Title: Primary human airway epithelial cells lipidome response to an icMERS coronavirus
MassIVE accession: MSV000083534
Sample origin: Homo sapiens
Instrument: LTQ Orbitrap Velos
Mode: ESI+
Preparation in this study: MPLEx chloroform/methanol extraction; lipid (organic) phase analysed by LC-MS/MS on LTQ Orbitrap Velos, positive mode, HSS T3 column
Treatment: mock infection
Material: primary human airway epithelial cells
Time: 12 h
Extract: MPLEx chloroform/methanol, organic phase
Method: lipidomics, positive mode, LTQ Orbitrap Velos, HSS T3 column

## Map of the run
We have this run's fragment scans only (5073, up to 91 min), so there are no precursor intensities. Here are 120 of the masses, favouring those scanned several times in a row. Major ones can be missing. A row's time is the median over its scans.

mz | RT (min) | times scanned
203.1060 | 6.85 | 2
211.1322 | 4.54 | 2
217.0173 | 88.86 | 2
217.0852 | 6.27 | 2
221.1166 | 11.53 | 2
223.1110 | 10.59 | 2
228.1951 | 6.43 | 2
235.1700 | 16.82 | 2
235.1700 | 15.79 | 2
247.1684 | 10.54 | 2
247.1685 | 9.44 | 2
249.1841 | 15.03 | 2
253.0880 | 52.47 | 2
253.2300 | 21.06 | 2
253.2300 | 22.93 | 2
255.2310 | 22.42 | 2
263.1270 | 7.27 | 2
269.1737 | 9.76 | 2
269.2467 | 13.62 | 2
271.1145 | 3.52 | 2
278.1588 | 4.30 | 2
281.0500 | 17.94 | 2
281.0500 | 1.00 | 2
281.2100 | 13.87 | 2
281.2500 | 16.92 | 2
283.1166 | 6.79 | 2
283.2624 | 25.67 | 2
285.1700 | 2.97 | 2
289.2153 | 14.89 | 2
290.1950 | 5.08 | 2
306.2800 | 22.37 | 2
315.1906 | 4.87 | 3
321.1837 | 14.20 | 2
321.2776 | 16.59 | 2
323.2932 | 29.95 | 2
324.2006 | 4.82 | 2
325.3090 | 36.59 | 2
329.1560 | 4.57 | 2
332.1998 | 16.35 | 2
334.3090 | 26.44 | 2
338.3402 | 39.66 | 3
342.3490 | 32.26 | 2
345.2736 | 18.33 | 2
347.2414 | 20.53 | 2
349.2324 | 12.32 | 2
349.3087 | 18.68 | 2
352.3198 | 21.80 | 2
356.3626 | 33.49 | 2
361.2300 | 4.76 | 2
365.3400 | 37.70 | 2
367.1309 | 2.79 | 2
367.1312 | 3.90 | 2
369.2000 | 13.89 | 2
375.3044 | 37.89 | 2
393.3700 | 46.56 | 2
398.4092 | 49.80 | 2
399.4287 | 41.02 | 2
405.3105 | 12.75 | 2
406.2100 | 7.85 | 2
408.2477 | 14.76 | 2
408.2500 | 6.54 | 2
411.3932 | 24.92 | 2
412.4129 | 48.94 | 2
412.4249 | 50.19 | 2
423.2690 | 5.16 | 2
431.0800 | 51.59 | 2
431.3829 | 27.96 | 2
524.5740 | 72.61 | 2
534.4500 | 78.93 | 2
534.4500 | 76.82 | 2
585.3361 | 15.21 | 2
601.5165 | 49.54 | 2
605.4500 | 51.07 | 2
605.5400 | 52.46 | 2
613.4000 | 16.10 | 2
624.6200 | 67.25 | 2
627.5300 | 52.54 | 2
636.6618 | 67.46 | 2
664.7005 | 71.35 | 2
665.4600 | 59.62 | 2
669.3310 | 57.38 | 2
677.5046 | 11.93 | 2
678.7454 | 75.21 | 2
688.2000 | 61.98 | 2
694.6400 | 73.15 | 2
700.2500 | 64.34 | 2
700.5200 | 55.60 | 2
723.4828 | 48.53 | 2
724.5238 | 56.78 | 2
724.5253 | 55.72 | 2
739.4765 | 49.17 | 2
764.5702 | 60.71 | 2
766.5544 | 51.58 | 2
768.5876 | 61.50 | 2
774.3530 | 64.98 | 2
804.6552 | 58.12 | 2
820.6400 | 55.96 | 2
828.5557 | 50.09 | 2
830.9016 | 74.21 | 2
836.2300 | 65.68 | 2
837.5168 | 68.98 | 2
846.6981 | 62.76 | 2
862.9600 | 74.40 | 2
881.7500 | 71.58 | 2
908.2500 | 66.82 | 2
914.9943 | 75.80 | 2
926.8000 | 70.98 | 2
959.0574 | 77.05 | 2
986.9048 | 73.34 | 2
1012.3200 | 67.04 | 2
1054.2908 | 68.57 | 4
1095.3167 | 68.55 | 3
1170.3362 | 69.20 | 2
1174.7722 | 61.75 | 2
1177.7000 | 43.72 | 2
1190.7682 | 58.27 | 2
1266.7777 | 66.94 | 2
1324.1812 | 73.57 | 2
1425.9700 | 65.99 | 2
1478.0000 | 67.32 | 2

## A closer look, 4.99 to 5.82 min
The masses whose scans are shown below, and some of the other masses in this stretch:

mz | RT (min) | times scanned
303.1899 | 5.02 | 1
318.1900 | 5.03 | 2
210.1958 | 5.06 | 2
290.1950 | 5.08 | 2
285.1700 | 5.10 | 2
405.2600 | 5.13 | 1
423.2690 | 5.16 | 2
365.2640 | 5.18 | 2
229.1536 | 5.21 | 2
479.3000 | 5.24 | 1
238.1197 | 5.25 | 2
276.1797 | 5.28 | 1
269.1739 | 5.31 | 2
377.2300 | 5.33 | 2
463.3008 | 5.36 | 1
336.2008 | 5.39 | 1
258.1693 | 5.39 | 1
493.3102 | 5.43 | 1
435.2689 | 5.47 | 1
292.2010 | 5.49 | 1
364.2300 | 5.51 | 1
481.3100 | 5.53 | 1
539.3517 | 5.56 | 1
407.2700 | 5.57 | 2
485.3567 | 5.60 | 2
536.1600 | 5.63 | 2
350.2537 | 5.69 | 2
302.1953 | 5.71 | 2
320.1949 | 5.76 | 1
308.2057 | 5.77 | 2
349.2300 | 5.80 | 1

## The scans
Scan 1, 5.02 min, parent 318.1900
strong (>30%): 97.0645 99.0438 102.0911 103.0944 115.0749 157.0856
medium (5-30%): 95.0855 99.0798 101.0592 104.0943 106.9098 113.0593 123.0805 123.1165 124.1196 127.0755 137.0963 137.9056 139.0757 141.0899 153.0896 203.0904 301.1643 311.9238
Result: Assigned ions: 157.0856 C8H13O3+, 115.0749 C6H11O2+, 99.0438 C5H7O2+, 97.0645 C6H9O+. Tentative composition C15H28NO6+. Confidence 0.50.

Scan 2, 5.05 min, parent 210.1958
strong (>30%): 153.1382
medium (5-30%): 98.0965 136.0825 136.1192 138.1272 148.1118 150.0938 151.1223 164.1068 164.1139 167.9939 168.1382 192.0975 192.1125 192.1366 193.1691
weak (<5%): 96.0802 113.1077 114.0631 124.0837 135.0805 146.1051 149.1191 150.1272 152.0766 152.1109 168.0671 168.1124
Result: Tentative composition C12H24N3+. The call may need more than this one scan. Confidence 0.83.

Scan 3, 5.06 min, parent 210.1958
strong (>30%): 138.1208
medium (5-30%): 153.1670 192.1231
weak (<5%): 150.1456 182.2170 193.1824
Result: The ion is C12H24N3+. A better scan would help confirm this. Much of the strong signal is not assigned to this ion.

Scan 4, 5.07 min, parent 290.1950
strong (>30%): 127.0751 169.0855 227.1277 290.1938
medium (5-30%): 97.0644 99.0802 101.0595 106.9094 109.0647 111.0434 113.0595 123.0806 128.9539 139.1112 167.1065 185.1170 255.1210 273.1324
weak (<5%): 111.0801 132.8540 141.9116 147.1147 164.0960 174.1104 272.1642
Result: Assigned product ions: 227.1277 C12H19O4+, 127.0751 C7H11O2+, 113.0595 C6H9O2+. Tentative composition C14H28NO5+.

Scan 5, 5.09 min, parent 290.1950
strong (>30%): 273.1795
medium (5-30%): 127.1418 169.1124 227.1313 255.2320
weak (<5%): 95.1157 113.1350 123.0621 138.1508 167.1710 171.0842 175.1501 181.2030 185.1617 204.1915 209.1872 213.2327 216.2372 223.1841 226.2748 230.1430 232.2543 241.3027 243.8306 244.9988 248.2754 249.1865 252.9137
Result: Tentative composition C14H28NO5+. A better scan would help confirm this. Much of the strong signal is not assigned to this ion.

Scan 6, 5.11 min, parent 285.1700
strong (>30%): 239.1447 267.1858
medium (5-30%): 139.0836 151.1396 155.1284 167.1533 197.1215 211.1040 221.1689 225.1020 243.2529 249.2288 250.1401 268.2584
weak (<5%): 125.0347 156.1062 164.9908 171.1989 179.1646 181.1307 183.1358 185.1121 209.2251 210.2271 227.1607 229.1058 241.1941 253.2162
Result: The ion is C15H25O5+. A better scan would help confirm this. Much of the strong signal is not assigned to this ion.

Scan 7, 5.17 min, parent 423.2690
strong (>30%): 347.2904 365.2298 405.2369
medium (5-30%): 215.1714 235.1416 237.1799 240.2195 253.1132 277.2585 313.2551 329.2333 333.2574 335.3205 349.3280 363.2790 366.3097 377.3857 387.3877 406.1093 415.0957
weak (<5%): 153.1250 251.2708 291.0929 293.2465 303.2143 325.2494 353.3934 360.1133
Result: Tentative composition C22H40NaO6+. Confidence 0.57.

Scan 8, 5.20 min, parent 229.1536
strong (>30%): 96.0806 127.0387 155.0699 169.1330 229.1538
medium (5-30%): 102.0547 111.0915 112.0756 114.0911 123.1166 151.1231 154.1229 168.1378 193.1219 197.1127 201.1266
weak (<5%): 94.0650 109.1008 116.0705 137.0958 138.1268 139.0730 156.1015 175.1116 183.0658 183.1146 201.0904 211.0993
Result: Precursor loses C2H4O2 to 169.1330, C2H5NO2 to 154.1229. Tentative composition C11H21N2O3+. The call may need more than this one scan. Confidence 0.76.

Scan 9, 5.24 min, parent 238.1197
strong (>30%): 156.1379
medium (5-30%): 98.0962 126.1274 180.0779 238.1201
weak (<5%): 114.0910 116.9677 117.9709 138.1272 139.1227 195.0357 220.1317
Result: By mass alone: 156.1379 C9H18NO+, 126.1274 C8H16N+, 98.0962 C6H12N+. Formula candidates: C9H21NO4P+ 0.18.

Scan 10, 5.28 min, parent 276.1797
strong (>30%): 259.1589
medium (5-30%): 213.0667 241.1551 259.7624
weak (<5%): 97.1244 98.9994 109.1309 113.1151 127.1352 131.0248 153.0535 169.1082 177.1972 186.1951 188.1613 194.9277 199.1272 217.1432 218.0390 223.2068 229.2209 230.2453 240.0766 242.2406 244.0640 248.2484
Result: Tentative composition C13H26NO5+. This ion alone may not settle the call. Much of the strong signal is not assigned to this ion.

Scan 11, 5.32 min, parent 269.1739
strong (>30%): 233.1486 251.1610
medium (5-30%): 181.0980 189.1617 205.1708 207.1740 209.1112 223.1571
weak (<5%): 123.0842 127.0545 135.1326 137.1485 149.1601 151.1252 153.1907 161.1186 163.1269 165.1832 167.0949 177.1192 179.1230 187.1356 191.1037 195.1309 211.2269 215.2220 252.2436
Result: Tentative composition C15H25O4+.

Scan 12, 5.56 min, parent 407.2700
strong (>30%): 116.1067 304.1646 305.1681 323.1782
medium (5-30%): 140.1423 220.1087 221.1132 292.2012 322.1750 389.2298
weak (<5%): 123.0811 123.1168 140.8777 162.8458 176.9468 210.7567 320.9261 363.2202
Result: By mass alone: 140.1423 C9H18N+, 116.1067 C6H14NO+.

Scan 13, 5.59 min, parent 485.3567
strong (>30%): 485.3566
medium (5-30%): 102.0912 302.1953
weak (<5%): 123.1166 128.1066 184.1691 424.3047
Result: [M+H]+ of C26H48N2O6, probably CC1(C)CC(OC(=O)CCC(=O)OC2CC(C)(C)N(CCO)C(C)(C)C2)CC(C)(C)N1CCO. Confidence 0.71.
Ranked candidates for C26H48N2O6 [M+H]+: CC1(C)CC(OC(=O)CCC(=O)OC2CC(C)(C)N(CCO)C(C)(C)C2)CC(C)(C)N1CCO (0.71); CCON1C(C)(C)CC(OC(=O)CCC(=O)OC2CC(C)(C)N(OCC)C(C)(C)C2)CC1(C)C (0.04); other (0.25)

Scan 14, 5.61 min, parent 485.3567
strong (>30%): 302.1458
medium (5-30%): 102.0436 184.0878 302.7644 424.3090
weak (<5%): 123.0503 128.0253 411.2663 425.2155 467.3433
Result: [M+H]+ of C26H48N2O6; best candidate, uncertain: CC1(C)CC(OC(=O)CCC(=O)OC2CC(C)(C)N(CCO)C(C)(C)C2)CC(C)(C)N1CCO. A better scan would help confirm this. Confidence 0.67.
Ranked candidates for C26H48N2O6 [M+H]+: CC1(C)CC(OC(=O)CCC(=O)OC2CC(C)(C)N(CCO)C(C)(C)C2)CC(C)(C)N1CCO (0.67); CCON1C(C)(C)CC(OC(=O)CCC(=O)OC2CC(C)(C)N(OCC)C(C)(C)C2)CC1(C)C (0.04); other (0.29)

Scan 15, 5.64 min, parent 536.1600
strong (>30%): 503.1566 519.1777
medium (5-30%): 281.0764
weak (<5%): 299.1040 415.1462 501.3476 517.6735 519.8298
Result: Likely siloxane background ion. A better scan would help confirm this. Confidence 0.93.

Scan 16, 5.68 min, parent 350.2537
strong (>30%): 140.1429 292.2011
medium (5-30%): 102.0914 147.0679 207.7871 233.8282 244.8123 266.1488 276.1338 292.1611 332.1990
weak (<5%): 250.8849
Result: By mass alone: 140.1429 C9H18N+, 102.0914 C5H12NO+.

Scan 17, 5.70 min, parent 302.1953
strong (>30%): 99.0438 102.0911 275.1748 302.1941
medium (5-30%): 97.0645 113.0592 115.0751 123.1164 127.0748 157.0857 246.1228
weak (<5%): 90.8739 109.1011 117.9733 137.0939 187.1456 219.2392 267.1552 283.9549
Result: Tentative composition C15H28NO5+. The call may need more than this one scan. Confidence 0.59.

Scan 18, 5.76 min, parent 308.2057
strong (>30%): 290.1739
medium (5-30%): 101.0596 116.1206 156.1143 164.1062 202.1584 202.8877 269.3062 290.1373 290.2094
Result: Tentative composition C14H30NO6+. The call may need more than this one scan.

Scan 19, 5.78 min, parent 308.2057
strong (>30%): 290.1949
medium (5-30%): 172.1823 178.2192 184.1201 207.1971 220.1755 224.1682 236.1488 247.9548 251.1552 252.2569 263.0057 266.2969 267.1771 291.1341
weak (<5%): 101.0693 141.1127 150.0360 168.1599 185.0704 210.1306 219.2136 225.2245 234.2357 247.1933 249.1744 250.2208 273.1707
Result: Precursor loses H2O to 290.1949. Formula candidates: C14H30NO6+ 0.47.

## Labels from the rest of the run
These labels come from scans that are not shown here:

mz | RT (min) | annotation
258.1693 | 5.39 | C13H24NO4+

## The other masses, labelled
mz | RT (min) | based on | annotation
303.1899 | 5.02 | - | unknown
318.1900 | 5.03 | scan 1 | tentatively C15H28NO6+
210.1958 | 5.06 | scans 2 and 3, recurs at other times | tentatively C12H24N3+ (perhaps background, or a peak's tail)
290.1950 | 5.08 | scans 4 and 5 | tentatively C14H28NO5+
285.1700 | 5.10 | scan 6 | probably C15H25O5+ (the spectrum may be mixed)
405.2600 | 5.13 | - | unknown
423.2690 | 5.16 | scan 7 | tentatively C22H40NaO6+
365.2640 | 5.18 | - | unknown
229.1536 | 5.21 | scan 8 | tentatively C11H21N2O3+
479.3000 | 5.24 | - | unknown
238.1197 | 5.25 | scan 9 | unknown
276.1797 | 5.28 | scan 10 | tentatively C13H26NO5+ (the spectrum may be mixed)
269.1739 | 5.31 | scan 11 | tentatively C15H25O4+
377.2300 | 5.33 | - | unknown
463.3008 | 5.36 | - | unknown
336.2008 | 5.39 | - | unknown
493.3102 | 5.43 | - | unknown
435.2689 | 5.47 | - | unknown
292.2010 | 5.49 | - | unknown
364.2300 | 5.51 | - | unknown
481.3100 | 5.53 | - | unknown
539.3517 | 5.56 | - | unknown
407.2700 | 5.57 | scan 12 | unknown
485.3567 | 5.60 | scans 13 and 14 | likely CC1(C)CC(OC(=O)CCC(=O)OC2CC(C)(C)N(CCO)C(C)(C)C2)CC(C)(C)N1CCO, C26H48N2O6 [M+H]+, usually a lab contaminant
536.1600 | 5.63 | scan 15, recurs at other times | probably a siloxane background ion (perhaps background, or a peak's tail)
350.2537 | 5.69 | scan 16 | unknown
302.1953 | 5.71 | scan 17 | tentatively C15H28NO5+
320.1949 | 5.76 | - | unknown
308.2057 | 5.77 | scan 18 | tentatively C14H30NO6+
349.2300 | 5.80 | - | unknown